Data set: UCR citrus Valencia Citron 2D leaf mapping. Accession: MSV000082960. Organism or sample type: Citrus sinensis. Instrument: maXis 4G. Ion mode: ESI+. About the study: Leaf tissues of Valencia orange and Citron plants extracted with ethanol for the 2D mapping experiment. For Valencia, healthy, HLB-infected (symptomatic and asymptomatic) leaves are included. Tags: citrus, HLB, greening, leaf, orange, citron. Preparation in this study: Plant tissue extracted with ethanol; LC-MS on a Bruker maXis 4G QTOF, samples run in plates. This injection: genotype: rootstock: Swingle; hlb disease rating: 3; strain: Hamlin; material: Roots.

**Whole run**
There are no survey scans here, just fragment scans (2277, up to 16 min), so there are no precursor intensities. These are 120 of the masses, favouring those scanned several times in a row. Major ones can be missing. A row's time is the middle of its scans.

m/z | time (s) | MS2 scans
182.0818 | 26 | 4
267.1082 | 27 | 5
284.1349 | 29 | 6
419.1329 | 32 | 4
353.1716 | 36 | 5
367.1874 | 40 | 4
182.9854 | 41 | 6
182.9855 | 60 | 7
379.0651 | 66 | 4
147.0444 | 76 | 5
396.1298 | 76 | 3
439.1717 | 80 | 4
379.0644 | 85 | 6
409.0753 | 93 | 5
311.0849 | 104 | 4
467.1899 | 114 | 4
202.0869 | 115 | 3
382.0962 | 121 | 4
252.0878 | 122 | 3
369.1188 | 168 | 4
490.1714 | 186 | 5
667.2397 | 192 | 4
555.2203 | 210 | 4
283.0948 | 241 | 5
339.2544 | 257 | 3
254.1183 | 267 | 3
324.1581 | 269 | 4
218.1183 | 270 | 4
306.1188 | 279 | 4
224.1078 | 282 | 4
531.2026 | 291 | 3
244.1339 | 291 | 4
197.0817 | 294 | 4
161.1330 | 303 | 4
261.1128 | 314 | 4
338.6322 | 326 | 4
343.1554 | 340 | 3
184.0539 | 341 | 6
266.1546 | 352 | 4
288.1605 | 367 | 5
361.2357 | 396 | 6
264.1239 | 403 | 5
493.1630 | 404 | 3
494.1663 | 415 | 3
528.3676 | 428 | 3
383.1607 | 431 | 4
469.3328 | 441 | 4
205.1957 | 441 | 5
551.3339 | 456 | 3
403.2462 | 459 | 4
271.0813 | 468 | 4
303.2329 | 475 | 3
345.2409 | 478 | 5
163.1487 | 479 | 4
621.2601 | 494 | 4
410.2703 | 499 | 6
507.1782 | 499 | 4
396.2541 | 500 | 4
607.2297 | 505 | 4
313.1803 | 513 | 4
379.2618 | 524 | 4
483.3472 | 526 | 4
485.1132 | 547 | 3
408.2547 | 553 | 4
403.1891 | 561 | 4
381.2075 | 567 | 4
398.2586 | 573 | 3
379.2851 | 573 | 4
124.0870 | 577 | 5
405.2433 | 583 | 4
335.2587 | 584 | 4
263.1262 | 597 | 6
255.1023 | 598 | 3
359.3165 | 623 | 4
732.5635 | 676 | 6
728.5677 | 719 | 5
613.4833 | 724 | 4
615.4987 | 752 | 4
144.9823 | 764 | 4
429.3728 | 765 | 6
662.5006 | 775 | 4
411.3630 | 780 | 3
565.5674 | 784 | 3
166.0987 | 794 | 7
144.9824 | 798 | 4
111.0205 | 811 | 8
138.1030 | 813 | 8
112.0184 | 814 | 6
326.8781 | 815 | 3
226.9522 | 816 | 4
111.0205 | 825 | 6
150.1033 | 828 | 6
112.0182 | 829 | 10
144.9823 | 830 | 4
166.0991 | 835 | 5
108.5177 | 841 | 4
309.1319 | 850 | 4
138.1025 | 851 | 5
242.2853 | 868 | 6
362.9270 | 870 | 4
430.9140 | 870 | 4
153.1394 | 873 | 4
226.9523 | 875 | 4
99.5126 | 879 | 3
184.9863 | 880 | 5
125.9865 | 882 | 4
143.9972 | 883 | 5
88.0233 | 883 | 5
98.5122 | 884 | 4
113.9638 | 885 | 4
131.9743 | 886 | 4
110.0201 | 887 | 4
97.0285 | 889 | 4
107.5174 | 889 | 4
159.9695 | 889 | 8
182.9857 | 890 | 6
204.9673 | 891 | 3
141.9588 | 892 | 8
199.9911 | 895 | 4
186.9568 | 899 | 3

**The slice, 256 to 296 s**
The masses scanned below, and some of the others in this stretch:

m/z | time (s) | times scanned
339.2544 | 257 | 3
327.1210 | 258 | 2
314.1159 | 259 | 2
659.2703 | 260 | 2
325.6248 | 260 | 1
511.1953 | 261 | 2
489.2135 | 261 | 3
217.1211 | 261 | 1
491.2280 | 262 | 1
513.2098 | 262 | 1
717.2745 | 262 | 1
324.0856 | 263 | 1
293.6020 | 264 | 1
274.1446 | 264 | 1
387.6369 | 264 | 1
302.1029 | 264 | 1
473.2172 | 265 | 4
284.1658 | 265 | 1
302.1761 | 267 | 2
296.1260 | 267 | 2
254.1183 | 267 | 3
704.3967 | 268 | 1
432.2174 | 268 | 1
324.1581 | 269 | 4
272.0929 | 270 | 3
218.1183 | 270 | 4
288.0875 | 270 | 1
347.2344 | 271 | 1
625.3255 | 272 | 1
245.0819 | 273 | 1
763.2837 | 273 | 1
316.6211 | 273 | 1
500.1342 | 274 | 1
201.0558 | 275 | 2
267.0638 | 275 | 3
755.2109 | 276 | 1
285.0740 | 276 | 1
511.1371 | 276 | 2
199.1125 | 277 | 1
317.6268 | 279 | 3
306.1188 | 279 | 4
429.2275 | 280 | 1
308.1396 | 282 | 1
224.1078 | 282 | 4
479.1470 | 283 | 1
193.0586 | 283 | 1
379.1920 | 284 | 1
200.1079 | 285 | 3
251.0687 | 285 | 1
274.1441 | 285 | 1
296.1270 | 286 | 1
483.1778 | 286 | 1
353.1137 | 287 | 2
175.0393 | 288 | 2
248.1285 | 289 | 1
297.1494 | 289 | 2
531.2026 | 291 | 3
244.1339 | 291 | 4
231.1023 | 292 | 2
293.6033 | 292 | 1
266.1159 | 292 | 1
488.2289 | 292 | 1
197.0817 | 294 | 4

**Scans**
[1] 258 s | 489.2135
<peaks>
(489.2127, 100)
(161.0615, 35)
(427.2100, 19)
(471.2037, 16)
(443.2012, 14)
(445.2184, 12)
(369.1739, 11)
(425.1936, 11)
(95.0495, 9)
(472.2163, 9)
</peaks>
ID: Likely formula C26H32O9 ([M+H]+, ion C26H33O9+).

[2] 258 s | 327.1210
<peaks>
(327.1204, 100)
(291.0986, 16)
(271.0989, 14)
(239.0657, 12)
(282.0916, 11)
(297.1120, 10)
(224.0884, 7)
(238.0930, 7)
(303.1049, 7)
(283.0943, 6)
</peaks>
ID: Tentative composition C17H20NaO5+.

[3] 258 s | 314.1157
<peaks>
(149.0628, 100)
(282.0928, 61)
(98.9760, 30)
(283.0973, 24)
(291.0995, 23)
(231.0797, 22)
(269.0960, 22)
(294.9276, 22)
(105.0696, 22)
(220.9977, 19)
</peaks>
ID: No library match. Formula: undetermined. Low-mass fragments fit 105.0696 C8H9+.

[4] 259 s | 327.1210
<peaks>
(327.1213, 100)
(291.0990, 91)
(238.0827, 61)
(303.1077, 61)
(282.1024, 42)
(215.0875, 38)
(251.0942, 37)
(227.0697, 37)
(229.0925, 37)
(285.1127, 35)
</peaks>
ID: Tentative composition C17H20NaO5+.

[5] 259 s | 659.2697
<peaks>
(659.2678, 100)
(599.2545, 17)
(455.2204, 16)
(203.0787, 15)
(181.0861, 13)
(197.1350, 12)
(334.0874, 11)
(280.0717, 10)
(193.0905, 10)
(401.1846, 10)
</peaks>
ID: The ion is C32H44NaO13+. Another ion of the same compound would help confirm this.

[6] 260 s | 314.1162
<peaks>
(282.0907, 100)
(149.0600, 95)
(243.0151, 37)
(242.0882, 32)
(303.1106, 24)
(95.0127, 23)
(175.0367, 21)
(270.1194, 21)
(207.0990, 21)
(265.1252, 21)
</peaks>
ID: Tentative composition C15H21ClNO4+.

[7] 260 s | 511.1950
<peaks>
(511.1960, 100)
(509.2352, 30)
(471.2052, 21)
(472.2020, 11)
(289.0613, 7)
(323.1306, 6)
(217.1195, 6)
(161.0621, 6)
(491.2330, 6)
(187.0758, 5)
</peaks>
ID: Appears at about the same time as scan 1, and together they fit one molecule, C26H32O9, as [M+H]+ there and [M+Na]+ here. The ion is then C26H32NaO9+.

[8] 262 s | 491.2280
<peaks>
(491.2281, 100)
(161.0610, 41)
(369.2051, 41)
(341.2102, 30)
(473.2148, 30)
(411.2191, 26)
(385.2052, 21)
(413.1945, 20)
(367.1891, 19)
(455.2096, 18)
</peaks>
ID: Tentative composition C26H35O9+. A better scan would help confirm this.

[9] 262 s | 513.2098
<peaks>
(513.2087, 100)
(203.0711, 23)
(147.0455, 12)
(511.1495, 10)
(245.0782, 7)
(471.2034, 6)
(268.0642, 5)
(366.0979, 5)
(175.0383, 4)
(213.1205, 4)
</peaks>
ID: Tentative composition C26H34NaO9+. Another ion of the same compound would help confirm this.

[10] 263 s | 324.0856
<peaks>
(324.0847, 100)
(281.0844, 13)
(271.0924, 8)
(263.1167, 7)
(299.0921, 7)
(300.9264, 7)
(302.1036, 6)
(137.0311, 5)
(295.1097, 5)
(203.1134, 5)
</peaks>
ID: The ion is C16H15NNaO5+. Another ion of the same compound would help confirm this.

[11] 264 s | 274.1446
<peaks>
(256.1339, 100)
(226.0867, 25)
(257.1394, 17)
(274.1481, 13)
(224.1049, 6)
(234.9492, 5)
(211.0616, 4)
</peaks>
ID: Likely formula C16H19NO3 ([M+H]+, ion C16H20NO3+). A better scan would help confirm this.
Assigned peaks:
  226.0867 = C14H12NO2+
  256.1339 = C16H18NO2+ (loss of H2O)

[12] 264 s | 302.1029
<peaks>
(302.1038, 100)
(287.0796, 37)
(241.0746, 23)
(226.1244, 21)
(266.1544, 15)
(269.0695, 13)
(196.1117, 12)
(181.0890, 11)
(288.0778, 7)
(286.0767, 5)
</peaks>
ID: Likely formula C16H15NO5 ([M+H]+, ion C16H16NO5+).
Assigned peaks:
  181.0890 = C13H11N+•
  196.1117 = C14H14N+ (loss of C2H2O5)
  241.0746 = C14H11NO3+•
  269.0695 = C15H11NO4+•
  287.0796 = C15H13NO5+•
  302.1038 = C16H16NO5+ (precursor)
Candidates for C16H15NO5 [M+H]+, with the chance of each:
  Citpressine I, COc1cc(O)c2c(=O)c3ccc(O)c(OC)c3n(C)c2c1 (0.04)
  1,3-dihydroxy-2,4-dimethoxy-10-methylacridin-9-one, COc1c(O)c(OC)c2c(c1O)c(=O)c1ccccc1n2C (0.03)
  grandisine I, COc1cc(O)c2c(=O)c3ccc(OC)c(O)c3n(C)c2c1 (0.03)
  other (0.90)

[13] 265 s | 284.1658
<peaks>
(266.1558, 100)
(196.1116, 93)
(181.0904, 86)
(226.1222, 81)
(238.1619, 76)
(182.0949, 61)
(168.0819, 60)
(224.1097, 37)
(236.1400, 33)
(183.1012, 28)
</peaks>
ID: The ion is C18H22NO2+. A better scan would help confirm this.

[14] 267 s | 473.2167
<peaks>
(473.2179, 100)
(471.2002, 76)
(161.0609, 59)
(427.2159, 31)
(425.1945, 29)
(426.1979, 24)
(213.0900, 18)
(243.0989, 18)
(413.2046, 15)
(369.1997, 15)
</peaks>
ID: Tentative composition C26H33O8+. A better scan would help confirm this.

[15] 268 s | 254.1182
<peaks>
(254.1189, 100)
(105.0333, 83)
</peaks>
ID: The ion is C16H16NO2+.
Assigned peaks:
  105.0333 = C7H5O+ (loss of C9H11NO)
  254.1189 = C16H16NO2+ (precursor)

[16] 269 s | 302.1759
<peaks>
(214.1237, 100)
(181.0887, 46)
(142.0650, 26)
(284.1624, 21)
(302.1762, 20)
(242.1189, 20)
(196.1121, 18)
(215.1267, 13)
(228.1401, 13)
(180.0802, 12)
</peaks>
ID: Likely formula C18H23NO3 ([M+H]+, ion C18H24NO3+). Likely class: Indoles and derivatives.
Assigned peaks:
  142.0650 = C10H8N+ (loss of C8H16O3)
  181.0887 = C13H11N+•
  196.1121 = C14H14N+ (loss of C4H10O3)
  214.1237 = C14H16NO+ (loss of C4H8O2)
  242.1189 = C15H16NO2+ (loss of C3H8O)
  302.1762 = C18H24NO3+ (precursor)

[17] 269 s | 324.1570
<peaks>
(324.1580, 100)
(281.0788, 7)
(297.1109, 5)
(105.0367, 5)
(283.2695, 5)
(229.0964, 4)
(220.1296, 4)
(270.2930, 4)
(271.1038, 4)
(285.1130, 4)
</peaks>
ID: Elutes with scan 16, and together they fit one molecule, C18H23NO3, as [M+H]+ there and [M+Na]+ here. That would make the ion C18H23NNaO3+.

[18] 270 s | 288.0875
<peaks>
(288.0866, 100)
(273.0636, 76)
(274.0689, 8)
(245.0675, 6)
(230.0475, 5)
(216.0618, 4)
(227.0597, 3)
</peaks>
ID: Likely formula C15H13NO5 ([M+H]+, ion C15H14NO5+). A better scan would help confirm this.
Assigned peaks:
  273.0636 = C14H11NO5+•
  288.0866 = C15H14NO5+ (precursor)
Candidates for C15H13NO5 [M+H]+, with the chance of each:
  9-amino-6,7,8-trihydroxy-3-methoxy-4-methylphenalen-1-one, COC1=CC(=O)c2c(N)c(O)c(O)c3c(O)cc(C)c1c23 (0.12)
  other (0.88)

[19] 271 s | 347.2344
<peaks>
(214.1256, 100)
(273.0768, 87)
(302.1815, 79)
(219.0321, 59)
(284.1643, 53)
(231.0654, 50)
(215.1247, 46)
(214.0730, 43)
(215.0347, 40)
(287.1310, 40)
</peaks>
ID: Tentative composition C20H31N2O3+. A better scan would help confirm this. Some main peaks are unassigned, so the spectrum may be mixed.

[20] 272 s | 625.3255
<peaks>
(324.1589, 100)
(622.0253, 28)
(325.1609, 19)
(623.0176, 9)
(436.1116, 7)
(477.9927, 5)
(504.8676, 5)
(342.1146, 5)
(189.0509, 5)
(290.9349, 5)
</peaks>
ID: Elutes with scan 16, and together they fit one molecule, C18H23NO3, as [M+H]+ there and [2M+Na]+ here. So this ion is probably C36H46N2NaO6+.
Assigned peaks:
  189.0509 = C6H9N2O5+
  324.1589 = C20H22NO3+

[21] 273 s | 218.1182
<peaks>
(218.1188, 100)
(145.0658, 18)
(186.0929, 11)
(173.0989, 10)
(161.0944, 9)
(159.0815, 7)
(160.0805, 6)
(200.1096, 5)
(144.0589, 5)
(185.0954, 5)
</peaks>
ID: The ion is C13H16NO2+.

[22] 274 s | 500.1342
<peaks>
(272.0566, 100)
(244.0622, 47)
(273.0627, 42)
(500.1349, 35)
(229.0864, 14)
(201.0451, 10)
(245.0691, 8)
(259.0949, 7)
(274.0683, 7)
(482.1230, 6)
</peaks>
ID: Likely formula C28H21NO8 ([M+H]+, ion C28H22NO8+). Likely class: Quinolines and derivatives.
Assigned peaks:
  229.0864 = C14H13O3+
  272.0566 = C14H10NO5+
  482.1230 = C28H20NO7+ (loss of H2O)
  500.1349 = C28H22NO8+ (precursor)
Candidates for C28H21NO8 [M+H]+, with the chance of each:
  COc1cc(O)c2c(=O)c3ccc4c(c3[nH]c2c1)OCC(C)(C=Cc1c(O)ccc2ccc(=O)oc12)O4 (in silico) (0.09)
  Cn1c2cc(O)cc(O)c2c(=O)c2ccc3c(c21)OCC(C)(C=Cc1c(O)ccc2ccc(=O)oc12)O3 (in silico) (0.06)
  other (0.85)

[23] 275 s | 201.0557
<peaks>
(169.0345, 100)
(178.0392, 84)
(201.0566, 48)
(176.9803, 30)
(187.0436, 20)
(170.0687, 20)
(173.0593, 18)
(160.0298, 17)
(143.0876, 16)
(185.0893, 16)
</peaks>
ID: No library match. Formula: undetermined. Losses from the precursor: CO to 173.0593.

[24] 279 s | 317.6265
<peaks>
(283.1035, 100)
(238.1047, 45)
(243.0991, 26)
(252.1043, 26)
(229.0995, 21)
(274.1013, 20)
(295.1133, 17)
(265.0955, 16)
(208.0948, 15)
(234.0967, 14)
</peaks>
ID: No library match. Formula: undetermined.

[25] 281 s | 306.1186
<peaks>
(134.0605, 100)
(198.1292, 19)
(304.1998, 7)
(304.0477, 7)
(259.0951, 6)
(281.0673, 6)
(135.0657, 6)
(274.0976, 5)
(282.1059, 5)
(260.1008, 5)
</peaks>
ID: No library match. Ranked ion formulas (unconfirmed): C12H20NO8+ 0.09.

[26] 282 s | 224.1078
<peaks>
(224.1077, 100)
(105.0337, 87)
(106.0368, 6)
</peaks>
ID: The ion is C15H14NO+.
Assigned peaks:
  105.0337 = C7H5O+ (loss of C8H9N)
  224.1077 = C15H14NO+ (precursor)

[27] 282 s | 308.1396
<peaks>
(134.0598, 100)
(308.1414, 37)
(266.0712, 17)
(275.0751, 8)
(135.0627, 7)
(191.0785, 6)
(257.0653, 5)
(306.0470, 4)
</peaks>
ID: Likely formula C18H17N3O2 ([M+H]+, ion C18H18N3O2+).
Assigned peaks:
  134.0598 = C8H8NO+ (loss of C10H10N2O)
  308.1414 = C18H18N3O2+ (precursor)
Candidates for C18H17N3O2 [M+H]+, with the chance of each:
  Anitrazafen, COc1ccc(-c2nnc(C)nc2-c2ccc(OC)cc2)cc1 (0.37)
  CNc1ccccc1C(=O)NCC(=O)c1c[nH]c2ccccc12 (in silico) (0.07)
  other (0.56)

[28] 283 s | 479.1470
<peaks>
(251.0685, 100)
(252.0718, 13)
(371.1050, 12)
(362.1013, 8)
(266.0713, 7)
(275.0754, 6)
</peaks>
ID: The ion is C28H24NaO6+. Likely class: Coumarins and derivatives.
Assigned peaks:
  251.0685 = C14H12NaO3+
  371.1050 = C25H16NaO2+ (loss of C3H8O4)

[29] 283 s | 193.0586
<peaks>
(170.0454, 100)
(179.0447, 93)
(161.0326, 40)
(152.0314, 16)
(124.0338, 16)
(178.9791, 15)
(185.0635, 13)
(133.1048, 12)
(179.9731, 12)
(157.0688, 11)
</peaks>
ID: Probably not a sample metabolite as such: calcium adduct ion, CaC6H17O2S+.

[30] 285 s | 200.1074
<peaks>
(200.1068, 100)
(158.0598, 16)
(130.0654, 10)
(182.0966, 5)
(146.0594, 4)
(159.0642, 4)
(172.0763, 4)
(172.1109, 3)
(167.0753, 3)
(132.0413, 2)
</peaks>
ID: Likely formula C13H13NO ([M+H]+, ion C13H14NO+). A better scan would help confirm this.
Assigned peaks:
  130.0654 = C9H8N+ (loss of C4H6O)
  146.0594 = C9H8NO+ (loss of C4H6)
  158.0598 = C10H8NO+ (loss of C3H6)
  172.0763 = C11H10NO+ (loss of C2H4)
  182.0966 = C13H12N+ (loss of H2O)
  200.1068 = C13H14NO+ (precursor)
Candidates for C13H13NO [M+H]+, with the chance of each:
  1,2,3,4-Tetrahydro-acridin-9-ol, Oc1c2c(nc3ccccc13)CCCC2 (0.12)
  3-(3'-Methyl-2'-butenylidene)-2-indolinone, CC(C)=CC=C1C(=O)Nc2ccccc21 (0.12)
  C=C1CC2(C)c3ccccc3NC(=O)C12 (0.04)
  other (0.72)

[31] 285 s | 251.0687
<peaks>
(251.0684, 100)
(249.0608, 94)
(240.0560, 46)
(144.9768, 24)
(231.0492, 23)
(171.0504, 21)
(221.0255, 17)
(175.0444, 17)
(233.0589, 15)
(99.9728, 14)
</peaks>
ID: The ion is C14H12NaO3+. Another ion of the same compound would help confirm this. Some main peaks are unassigned, so the spectrum may be mixed.

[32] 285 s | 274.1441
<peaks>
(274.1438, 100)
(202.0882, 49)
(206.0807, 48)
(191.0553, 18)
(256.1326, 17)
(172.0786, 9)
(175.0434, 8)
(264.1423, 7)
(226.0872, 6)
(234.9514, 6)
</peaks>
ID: The ion is C16H20NO3+. A better scan would help confirm this.

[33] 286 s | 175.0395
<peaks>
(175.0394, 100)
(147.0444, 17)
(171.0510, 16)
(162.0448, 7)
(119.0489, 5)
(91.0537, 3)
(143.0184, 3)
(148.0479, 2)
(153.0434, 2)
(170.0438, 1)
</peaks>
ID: Tentative composition C10H7O3+.

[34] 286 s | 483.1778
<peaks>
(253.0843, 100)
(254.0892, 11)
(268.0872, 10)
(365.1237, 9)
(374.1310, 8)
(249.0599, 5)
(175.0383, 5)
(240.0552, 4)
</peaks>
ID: Tentative composition C28H28NaO6+.
Assigned peaks:
  175.0383 = C10H7O3+
  253.0843 = C14H14NaO3+
  268.0872 = C18H13NaO+•

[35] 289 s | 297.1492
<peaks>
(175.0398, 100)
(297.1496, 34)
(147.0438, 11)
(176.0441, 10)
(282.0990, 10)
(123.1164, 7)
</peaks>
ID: The ion is C19H21O3+.
Assigned peaks:
  123.1164 = C9H15+ (loss of C10H6O3)
  147.0438 = C9H7O2+ (loss of C10H14O)
  175.0398 = C10H7O3+ (loss of C9H14)
  297.1496 = C19H21O3+ (precursor)

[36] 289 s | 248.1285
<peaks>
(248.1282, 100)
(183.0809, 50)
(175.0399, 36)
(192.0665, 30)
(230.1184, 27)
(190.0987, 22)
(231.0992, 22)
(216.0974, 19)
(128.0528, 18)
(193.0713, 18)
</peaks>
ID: Tentative composition C14H18NO3+.

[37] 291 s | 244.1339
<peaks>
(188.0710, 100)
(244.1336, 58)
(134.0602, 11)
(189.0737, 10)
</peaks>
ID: Likely formula C15H17NO2 ([M+H]+, ion C15H18NO2+). Likely class: Quinolines and derivatives.
Assigned peaks:
  134.0602 = C8H8NO+ (loss of C7H10O)
  188.0710 = C11H10NO2+ (loss of C4H8)
  244.1336 = C15H18NO2+ (precursor)
Candidates for C15H17NO2 [M+H]+, with the chance of each:
  Cn1c(=O)c2c(c3ccccc31)OC(C)(C)CC2 (0.20)
  other (0.80)

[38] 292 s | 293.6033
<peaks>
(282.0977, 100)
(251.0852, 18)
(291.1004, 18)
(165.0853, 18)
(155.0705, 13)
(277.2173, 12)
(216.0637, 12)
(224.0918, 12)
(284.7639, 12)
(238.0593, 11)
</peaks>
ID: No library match. Formula: undetermined.

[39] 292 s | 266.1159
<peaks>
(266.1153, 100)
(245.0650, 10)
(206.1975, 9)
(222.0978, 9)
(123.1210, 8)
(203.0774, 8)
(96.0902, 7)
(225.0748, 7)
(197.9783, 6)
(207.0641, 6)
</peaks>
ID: Comes out with scan 37, and the two masses fit one molecule, C15H17NO2, as [M+H]+ there and [M+Na]+ here. So this ion is probably C15H17NNaO2+.

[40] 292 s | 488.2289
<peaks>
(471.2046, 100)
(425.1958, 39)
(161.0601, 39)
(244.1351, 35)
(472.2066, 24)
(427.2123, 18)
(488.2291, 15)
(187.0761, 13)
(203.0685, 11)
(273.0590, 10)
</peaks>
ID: Tentative composition C26H34NO8+.

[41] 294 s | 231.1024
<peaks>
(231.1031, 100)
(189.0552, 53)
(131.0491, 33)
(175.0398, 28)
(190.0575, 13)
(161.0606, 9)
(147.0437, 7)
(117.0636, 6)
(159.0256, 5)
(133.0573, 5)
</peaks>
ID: Likely formula C14H14O3 ([M+H]+, ion C14H15O3+). Likely class: Coumarins and derivatives.
Assigned peaks:
  131.0491 = C9H7O+ (loss of C5H8O2)
  147.0437 = C9H7O2+ (loss of C5H8O)
  161.0606 = C10H9O2+ (loss of C4H6O)
  175.0398 = C10H7O3+ (loss of C4H8)
  189.0552 = C11H9O3+ (loss of C3H6)
  231.1031 = C14H15O3+ (precursor)

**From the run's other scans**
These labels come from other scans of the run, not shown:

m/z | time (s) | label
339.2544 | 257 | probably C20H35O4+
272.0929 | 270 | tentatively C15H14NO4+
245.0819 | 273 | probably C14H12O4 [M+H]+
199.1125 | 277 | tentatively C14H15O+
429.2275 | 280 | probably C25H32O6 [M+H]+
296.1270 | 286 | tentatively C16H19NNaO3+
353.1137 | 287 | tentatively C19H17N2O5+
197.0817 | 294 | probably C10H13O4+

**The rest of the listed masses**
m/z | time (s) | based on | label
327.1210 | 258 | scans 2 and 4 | tentatively C17H20NaO5+
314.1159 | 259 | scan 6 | tentatively C15H21ClNO4+
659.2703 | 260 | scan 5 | probably C32H44NaO13+
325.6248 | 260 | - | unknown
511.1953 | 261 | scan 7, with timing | probably [M+Na]+ of the molecule that gives 489.2135 (C26H32O9)
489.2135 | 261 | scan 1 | probably C26H32O9 [M+H]+
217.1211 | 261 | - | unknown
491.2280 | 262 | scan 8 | tentatively C26H35O9+
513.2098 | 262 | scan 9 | tentatively C26H34NaO9+
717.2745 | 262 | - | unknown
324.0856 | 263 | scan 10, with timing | probably [M+Na]+ of the molecule that gives 302.1029 (C16H15NO5)
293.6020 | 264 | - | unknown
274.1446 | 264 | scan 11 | probably C16H19NO3 [M+H]+
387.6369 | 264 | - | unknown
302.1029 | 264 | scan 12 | probably C16H15NO5 [M+H]+
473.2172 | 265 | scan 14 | tentatively C26H33O8+
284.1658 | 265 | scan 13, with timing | probably [M+H-H2O]+ of the molecule that gives 302.1761 (C18H23NO3)
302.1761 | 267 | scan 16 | probably C18H23NO3 [M+H]+
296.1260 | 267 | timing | probably [M+Na]+ of the molecule that gives 274.1446 (C16H19NO3)
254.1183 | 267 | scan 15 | C16H16NO2+
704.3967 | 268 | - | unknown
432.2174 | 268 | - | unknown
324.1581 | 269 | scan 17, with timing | probably [M+Na]+ of the molecule that gives 302.1761 (C18H23NO3)
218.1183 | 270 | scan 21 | probably C13H16NO2+
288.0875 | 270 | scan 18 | probably C15H13NO5 [M+H]+
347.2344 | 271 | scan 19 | tentatively C20H31N2O3+ (the spectrum may be mixed)
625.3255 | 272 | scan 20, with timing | probably [2M+Na]+ of the molecule that gives 302.1761 (C18H23NO3)
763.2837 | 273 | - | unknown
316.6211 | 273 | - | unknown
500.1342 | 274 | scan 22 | probably C28H21NO8 [M+H]+
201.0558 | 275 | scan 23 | unknown
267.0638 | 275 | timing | probably [M+Na]+ of the molecule that gives 245.0819 (C14H12O4)
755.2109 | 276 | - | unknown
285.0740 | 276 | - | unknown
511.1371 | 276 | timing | probably [2M+Na]+ of the molecule that gives 245.0819 (C14H12O4)
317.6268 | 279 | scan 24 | unknown
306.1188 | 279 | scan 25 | unknown
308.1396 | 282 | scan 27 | probably C18H17N3O2 [M+H]+
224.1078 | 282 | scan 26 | C15H14NO+
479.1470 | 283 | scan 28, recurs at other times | C28H24NaO6+ (perhaps background, or a peak's tail)
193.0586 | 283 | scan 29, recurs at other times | probably a calcium adduct ion (perhaps background, or a peak's tail)
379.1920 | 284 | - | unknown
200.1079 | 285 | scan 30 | probably C13H13NO [M+H]+
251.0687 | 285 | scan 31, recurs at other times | probably C14H12NaO3+ (the spectrum may be mixed) (perhaps background, or a peak's tail)
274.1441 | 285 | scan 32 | probably C16H20NO3+
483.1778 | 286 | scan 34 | tentatively C28H28NaO6+
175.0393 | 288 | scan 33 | tentatively C10H7O3+
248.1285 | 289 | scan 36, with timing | probably [M+NH4]+ of the molecule that gives 231.1023 (C14H14O3)
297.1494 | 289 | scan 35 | C19H21O3+
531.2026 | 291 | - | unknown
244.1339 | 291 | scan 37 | probably C15H17NO2 [M+H]+
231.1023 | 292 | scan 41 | probably C14H14O3 [M+H]+
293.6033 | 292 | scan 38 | unknown
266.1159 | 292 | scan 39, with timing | probably [M+Na]+ of the molecule that gives 244.1339 (C15H17NO2)
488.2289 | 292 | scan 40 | tentatively C26H34NO8+

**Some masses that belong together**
- At 261 s, 2 masses probably come from one molecule, C26H32O9: 489.2135 [M+H]+ and 511.1953 [M+Na]+.
- At 264 s, 2 masses probably come from one molecule, C16H19NO3: 274.1446 [M+H]+ and 296.1260 [M+Na]+.
- At 264 s, 2 masses probably come from one molecule, C16H15NO5: 302.1029 [M+H]+ and 324.0856 [M+Na]+.
- At 267 s, 4 masses probably come from one molecule, C18H23NO3: 302.1761 [M+H]+, 324.1581 [M+Na]+, 284.1658 [M+H-H2O]+ and 625.3255 [2M+Na]+.
- At 273 s, 3 masses probably come from one molecule, C14H12O4: 245.0819 [M+H]+, 267.0638 [M+Na]+ and 511.1371 [2M+Na]+.
- At 291 s, 2 masses probably come from one molecule, C15H17NO2: 244.1339 [M+H]+ and 266.1159 [M+Na]+.
- At 292 s, 2 masses probably come from one molecule, C14H14O3: 231.1023 [M+H]+ and 248.1285 [M+NH4]+.